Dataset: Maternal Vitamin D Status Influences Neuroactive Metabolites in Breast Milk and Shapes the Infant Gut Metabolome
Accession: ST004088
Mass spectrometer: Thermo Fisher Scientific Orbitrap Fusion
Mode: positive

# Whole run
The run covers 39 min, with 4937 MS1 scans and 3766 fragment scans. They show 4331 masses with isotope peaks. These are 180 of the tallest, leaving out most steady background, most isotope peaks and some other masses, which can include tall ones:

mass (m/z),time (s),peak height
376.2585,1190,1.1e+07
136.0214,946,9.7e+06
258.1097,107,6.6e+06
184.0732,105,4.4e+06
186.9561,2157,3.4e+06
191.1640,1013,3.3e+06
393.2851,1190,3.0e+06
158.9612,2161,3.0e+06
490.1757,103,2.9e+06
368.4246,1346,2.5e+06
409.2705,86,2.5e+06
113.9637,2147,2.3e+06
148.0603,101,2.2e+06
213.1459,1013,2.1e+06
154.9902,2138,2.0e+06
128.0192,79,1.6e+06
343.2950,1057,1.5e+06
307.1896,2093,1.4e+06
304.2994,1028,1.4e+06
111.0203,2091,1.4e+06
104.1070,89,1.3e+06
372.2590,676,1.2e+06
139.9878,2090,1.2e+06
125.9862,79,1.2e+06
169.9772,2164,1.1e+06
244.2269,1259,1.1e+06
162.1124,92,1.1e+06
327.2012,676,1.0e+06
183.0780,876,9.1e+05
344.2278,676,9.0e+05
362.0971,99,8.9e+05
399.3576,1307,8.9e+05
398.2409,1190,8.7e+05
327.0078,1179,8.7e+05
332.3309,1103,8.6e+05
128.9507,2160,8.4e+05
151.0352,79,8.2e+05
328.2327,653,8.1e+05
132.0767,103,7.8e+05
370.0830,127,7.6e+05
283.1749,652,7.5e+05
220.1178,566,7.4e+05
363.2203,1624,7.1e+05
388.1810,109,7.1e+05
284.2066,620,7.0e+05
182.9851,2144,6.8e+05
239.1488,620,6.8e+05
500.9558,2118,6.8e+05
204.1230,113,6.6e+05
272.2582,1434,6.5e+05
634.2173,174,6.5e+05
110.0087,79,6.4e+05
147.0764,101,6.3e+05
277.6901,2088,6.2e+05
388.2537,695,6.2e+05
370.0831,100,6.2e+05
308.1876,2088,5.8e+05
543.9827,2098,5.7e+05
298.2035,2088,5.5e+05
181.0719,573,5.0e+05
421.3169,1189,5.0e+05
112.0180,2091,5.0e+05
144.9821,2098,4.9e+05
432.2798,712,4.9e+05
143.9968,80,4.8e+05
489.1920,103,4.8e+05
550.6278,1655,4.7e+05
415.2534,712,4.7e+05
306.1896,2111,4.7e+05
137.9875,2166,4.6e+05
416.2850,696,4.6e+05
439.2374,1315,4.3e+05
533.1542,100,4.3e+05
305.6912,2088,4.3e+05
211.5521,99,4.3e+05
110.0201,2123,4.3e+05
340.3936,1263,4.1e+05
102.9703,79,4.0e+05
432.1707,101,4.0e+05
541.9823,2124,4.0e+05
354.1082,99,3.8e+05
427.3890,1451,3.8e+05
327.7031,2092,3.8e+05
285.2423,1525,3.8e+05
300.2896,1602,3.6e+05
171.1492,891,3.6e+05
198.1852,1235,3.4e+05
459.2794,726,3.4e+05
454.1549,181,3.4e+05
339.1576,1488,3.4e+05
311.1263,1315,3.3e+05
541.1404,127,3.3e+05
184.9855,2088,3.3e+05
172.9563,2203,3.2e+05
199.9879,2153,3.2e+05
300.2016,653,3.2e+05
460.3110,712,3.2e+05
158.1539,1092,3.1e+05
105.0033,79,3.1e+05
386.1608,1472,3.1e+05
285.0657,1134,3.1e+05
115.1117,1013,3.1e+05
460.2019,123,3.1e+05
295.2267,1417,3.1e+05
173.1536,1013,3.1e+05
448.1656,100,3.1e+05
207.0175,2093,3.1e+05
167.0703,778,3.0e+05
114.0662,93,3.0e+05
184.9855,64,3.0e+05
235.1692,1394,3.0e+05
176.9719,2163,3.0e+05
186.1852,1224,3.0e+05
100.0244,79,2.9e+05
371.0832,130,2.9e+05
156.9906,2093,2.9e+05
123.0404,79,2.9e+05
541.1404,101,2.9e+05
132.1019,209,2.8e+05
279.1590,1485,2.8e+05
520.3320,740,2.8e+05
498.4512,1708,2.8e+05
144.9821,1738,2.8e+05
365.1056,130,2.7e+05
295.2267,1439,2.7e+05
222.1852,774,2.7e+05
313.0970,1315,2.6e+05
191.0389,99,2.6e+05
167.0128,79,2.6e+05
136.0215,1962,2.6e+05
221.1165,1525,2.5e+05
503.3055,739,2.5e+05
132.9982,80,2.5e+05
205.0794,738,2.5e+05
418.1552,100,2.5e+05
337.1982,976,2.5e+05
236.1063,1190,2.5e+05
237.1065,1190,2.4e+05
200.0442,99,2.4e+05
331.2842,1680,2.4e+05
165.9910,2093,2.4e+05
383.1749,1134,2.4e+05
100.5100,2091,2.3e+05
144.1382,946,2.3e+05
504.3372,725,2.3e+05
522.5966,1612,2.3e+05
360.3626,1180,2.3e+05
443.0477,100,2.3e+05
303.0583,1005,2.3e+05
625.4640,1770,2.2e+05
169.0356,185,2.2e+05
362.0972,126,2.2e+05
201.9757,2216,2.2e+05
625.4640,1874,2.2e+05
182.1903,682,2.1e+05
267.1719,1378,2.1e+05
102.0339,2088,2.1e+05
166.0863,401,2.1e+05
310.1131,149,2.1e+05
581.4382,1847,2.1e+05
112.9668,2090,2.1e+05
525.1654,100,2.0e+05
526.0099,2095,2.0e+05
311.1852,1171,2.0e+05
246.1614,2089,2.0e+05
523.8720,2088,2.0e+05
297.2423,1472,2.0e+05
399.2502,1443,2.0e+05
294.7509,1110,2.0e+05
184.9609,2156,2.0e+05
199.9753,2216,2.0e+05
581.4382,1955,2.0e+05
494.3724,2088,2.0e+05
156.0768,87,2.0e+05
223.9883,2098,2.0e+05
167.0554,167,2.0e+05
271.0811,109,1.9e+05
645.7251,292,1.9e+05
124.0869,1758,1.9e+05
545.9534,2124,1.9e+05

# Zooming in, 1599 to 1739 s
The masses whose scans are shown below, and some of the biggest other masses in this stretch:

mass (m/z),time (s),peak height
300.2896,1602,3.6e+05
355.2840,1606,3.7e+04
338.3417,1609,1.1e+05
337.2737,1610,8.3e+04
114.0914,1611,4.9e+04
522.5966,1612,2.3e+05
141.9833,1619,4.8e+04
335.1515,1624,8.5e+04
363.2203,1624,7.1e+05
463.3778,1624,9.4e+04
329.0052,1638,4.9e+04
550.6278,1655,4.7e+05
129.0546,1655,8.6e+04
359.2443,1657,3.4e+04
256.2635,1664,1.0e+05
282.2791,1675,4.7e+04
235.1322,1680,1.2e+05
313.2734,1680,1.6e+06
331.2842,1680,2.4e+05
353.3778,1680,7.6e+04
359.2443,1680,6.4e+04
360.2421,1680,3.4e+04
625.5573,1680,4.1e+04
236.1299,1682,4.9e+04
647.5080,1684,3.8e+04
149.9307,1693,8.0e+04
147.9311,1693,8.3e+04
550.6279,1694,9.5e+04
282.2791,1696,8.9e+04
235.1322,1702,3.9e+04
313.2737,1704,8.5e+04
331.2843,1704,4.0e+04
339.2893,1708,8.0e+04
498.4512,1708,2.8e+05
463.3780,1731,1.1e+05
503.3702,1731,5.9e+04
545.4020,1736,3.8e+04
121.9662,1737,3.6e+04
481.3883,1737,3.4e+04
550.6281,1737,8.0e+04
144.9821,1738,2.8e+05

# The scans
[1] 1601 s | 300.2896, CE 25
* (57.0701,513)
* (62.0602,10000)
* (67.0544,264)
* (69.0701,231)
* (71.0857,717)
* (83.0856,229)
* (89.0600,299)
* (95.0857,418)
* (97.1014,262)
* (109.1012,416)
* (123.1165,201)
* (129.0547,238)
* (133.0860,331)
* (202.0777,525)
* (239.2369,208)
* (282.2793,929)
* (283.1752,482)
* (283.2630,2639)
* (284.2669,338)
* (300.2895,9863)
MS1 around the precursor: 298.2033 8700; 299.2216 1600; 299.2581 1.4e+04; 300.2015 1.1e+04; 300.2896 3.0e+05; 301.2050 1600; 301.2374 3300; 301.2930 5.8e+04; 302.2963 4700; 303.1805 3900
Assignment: Palmitoylethanolamide, C18H37NO2, [M+H]+, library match (level 2). SMILES CCCCCCCCCCCCCCCC(=O)NCCO Chain isomers are possible. Belongs to Organic acids and derivatives > Carboximidic acids and derivatives.
Peak formulas, by exact mass: 300.2895 C18H38NO2+ precursor | 283.2630 C18H35O2+ | 282.2793 C18H36NO+ | 123.1165 C9H15+ | 109.1012 C8H13+ | 97.1014 C7H13+ | 95.0857 C7H11+ | 83.0856 C6H11+ | 71.0857 C5H11+ | 69.0701 C5H9+ | 62.0602 C2H8NO+ | 57.0701 C4H9+

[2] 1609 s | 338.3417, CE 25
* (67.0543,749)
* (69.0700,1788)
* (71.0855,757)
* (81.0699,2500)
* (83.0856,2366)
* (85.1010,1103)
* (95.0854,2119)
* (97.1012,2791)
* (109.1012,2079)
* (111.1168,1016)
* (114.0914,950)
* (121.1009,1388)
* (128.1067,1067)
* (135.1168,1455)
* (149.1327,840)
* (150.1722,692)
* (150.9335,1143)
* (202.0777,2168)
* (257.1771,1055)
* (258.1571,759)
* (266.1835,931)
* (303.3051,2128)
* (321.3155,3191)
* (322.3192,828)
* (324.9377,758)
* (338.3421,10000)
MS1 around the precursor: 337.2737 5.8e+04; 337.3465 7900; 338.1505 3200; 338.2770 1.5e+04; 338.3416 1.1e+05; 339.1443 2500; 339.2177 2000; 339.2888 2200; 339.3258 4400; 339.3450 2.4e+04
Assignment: Likely formula C22H43NO ([M+H]+, ion C22H44NO+). Estimated probability 0.90. Likely class: Fatty Acyls.
Peak formulas, by exact mass: 338.3421 C22H44NO+ precursor | 321.3155 C22H41O+ | 303.3051 C22H39+ | 149.1327 C11H17+ | 135.1168 C10H15+ | 128.1067 C7H14NO+ | 121.1009 C9H13+ | 114.0914 C6H12NO+ | 111.1168 C8H15+ | 109.1012 C8H13+ | 97.1012 C7H13+ | 95.0854 C7H11+ | 85.1010 C6H13+ | 83.0856 C6H11+ | 81.0699 C6H9+ | 71.0855 C5H11+ | 69.0700 C5H9+ | 67.0543 C5H7+

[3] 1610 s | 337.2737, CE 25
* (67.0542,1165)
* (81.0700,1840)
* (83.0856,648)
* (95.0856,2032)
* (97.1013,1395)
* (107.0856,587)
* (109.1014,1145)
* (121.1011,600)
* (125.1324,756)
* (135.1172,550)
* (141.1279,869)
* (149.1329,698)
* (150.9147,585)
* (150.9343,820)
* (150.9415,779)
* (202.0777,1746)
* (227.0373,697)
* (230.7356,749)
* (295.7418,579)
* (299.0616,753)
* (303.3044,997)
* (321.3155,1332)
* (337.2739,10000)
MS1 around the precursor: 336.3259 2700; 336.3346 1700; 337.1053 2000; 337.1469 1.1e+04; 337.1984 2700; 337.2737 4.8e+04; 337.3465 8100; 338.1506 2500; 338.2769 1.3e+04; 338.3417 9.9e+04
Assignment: Composition C21H37O3+; not identified further. Estimated probability 0.94.
Peak formulas, by exact mass: 337.2739 C21H37O3+ precursor | 149.1329 C11H17+ | 141.1279 C9H17O+ | 135.1172 C10H15+ | 125.1324 C9H17+ | 121.1011 C9H13+ | 109.1014 C8H13+ | 107.0856 C8H11+ | 97.1013 C7H13+ | 95.0856 C7H11+ | 83.0856 C6H11+ | 81.0700 C6H9+ | 67.0542 C5H7+
Chance of each structure for C21H36O3 [M+H]+: Pregnanetriol, CC(O)C1(O)CCC2C3CCC4CC(O)CCC4(C)C3CCC21C: 0.33 | CC12CCCCC1CCC1C2CCC2(C(O)O)C(CCO)CCC12: 0.05 | CC12CCCCC1CCC1C2CCC2(C)C(CC(O)(O)O)CCC12: 0.04 | none of these: 0.58

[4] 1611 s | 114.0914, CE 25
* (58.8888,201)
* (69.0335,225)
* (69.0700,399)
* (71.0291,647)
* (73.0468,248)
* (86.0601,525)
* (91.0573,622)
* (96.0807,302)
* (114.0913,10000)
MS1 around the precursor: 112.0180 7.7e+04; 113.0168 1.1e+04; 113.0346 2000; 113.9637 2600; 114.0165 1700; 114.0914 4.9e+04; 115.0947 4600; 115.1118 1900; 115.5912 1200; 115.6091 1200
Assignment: Likely formula C6H11NO ([M+H]+, ion C6H12NO+).

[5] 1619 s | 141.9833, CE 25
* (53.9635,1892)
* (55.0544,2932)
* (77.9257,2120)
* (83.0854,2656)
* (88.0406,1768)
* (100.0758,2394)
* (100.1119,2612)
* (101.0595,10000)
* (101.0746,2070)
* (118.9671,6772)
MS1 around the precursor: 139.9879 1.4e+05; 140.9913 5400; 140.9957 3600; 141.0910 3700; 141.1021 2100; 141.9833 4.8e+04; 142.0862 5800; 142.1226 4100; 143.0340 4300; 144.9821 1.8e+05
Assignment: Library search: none. Formula: undetermined.

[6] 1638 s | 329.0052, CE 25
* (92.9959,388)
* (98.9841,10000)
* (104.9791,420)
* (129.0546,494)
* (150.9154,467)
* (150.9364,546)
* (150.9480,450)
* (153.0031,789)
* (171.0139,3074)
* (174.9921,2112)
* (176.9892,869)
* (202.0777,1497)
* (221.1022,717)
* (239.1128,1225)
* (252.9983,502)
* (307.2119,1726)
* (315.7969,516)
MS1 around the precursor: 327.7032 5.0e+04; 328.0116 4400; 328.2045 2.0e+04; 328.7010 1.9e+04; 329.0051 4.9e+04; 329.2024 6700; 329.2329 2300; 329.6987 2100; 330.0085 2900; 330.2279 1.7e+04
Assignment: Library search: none. Ranked ion formulas (unconfirmed): C12H10O9P+ 0.74.

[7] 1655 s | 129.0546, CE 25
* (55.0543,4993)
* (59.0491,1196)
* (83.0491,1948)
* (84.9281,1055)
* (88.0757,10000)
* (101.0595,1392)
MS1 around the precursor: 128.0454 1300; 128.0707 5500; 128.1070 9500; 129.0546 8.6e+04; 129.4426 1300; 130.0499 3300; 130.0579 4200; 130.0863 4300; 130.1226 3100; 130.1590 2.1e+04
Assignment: Composition C6H9O3+; not identified further. May be an in-source fragment. Some main peaks are unassigned, so the spectrum may be mixed.

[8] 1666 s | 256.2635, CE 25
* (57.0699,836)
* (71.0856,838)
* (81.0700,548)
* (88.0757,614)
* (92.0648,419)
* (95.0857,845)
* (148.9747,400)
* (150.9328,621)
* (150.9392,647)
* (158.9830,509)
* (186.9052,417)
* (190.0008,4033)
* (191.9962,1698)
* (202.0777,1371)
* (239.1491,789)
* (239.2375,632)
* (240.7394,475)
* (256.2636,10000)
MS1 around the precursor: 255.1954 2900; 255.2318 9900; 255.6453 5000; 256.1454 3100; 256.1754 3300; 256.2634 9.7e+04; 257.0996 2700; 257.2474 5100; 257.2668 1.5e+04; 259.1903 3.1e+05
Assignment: Ion formula probably C16H34NO+. The call may need more than this one scan.

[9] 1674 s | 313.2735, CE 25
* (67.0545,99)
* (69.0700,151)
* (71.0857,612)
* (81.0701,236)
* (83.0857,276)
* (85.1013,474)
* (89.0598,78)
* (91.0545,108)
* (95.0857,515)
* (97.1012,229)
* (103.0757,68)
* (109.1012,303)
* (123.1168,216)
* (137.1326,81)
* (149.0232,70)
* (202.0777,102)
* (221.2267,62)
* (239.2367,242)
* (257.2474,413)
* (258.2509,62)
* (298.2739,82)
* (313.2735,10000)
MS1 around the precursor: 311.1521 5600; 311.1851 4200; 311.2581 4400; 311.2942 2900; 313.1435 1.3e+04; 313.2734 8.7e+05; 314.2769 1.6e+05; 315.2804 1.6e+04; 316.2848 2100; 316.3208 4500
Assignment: Composition C19H37O3+; not identified further. Estimated probability 1.00.
Peak formulas, by exact mass: 313.2735 C19H37O3+ precursor | 257.2474 C16H33O2+ | 239.2367 C16H31O+ | 221.2267 C16H29+ | 137.1326 C10H17+ | 123.1168 C9H15+ | 109.1012 C8H13+ | 103.0757 C5H11O2+ | 97.1012 C7H13+ | 95.0857 C7H11+ | 91.0545 C7H7+ | 85.1013 C6H13+ | 83.0857 C6H11+ | 81.0701 C6H9+ | 71.0857 C5H11+ | 69.0700 C5H9+ | 67.0545 C5H7+

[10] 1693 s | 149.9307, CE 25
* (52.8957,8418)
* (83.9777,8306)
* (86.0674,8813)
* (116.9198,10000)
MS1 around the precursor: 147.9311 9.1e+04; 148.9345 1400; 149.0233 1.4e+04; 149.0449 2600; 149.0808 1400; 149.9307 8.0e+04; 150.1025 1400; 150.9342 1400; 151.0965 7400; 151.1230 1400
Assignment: Reads as inorganic or metal-containing ion. Estimated probability 0.65.

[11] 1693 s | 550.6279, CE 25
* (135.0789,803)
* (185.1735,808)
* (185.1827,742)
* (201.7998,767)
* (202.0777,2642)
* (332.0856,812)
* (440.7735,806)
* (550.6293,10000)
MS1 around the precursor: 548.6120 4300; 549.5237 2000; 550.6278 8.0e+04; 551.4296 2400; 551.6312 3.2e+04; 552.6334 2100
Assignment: Ion formula probably C38H80N+.

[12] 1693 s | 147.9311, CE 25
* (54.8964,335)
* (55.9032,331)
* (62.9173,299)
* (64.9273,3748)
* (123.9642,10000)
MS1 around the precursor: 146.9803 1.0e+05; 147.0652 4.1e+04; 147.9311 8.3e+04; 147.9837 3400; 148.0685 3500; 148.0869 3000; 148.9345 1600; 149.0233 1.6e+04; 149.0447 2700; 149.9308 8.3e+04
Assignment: Reads as inorganic or metal-containing ion. Estimated probability 0.65.

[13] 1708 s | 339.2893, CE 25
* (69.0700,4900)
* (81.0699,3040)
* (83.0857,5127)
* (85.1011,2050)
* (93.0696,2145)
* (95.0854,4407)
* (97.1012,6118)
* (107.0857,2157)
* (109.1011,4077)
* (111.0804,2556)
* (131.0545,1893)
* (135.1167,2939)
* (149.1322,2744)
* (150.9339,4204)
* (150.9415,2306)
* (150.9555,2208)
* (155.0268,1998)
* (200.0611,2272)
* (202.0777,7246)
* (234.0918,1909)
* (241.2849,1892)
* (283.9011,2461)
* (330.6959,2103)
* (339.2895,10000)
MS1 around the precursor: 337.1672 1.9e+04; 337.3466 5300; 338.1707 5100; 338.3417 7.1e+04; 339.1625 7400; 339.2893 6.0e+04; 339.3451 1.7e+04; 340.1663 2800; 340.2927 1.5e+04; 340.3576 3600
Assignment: Composition C21H39O3+; not identified further. Estimated probability 0.97.
Peak formulas, by exact mass: 339.2895 C21H39O3+ precursor | 149.1322 C11H17+ | 135.1167 C10H15+ | 111.0804 C7H11O+ | 109.1011 C8H13+ | 107.0857 C8H11+ | 97.1012 C7H13+ | 95.0854 C7H11+ | 93.0696 C7H9+ | 85.1011 C6H13+ | 83.0857 C6H11+ | 81.0699 C6H9+ | 69.0700 C5H9+
Chance of each structure for C21H38O3 [M+H]+: Glycidyl oleate, CCCCCCCCC=CCCCCCCCC(=O)OCC1CO1: 0.09 | none of these: 0.91

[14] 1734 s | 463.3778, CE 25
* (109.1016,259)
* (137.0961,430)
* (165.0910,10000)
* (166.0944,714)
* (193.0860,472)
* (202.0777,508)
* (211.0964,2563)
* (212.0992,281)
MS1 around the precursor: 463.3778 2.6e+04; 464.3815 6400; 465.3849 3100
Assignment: Ion formula probably C29H51O4+. Estimated probability 0.78.
Peak formulas, by exact mass: 211.0964 C11H15O4+ | 193.0860 C11H13O3+ | 165.0910 C10H13O2+ | 137.0961 C9H13O+

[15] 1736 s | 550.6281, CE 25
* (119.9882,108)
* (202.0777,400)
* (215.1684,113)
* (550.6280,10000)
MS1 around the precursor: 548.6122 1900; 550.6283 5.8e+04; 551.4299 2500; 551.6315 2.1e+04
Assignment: Composition C38H80N+; not identified further.

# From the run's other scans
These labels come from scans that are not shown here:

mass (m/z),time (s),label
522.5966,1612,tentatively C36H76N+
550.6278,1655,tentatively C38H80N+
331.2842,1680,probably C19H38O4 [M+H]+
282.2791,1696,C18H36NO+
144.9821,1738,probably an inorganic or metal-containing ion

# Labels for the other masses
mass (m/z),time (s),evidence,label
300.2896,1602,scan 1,"putatively Palmitoylethanolamide or an isomer, C18H37NO2 [M+H]+"
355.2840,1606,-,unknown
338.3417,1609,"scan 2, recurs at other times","probably C22H43NO [M+H]+ (perhaps background, or a peak's tail)"
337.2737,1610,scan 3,C21H37O3+
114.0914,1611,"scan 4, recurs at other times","probably C6H11NO [M+H]+ (perhaps background, or a peak's tail)"
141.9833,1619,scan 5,unknown
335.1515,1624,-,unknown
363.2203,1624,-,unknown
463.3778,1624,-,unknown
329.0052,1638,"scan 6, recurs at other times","unknown (perhaps background, or a peak's tail)"
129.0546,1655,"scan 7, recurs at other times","probably C6H9O3+ (the spectrum may be mixed) (perhaps background, or a peak's tail)"
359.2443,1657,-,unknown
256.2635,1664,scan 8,tentatively C16H34NO+
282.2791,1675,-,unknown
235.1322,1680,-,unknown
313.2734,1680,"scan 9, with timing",probably [M+H-H2O]+ of the molecule that gives 331.2842 (C19H38O4)
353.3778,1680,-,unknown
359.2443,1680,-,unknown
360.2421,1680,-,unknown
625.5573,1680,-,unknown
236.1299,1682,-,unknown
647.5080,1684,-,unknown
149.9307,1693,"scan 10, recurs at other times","probably an inorganic or metal-containing ion (perhaps background, or a peak's tail)"
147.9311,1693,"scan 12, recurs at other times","probably an inorganic or metal-containing ion (perhaps background, or a peak's tail)"
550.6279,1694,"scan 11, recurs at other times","tentatively C38H80N+ (perhaps background, or a peak's tail)"
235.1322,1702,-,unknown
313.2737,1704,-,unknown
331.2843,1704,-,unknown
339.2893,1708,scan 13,C21H39O3+
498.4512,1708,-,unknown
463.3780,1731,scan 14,tentatively C29H51O4+
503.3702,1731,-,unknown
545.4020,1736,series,"likely a PEG-type polymer or detergent, one of a series 44.026 Da apart in neutral mass"
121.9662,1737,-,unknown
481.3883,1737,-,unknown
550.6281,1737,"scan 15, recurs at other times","probably C38H80N+ (perhaps background, or a peak's tail)"

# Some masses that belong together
- At 1680 s, 2 masses probably come from one molecule, C19H38O4: 331.2842 [M+H]+ and 313.2734 [M+H-H2O]+.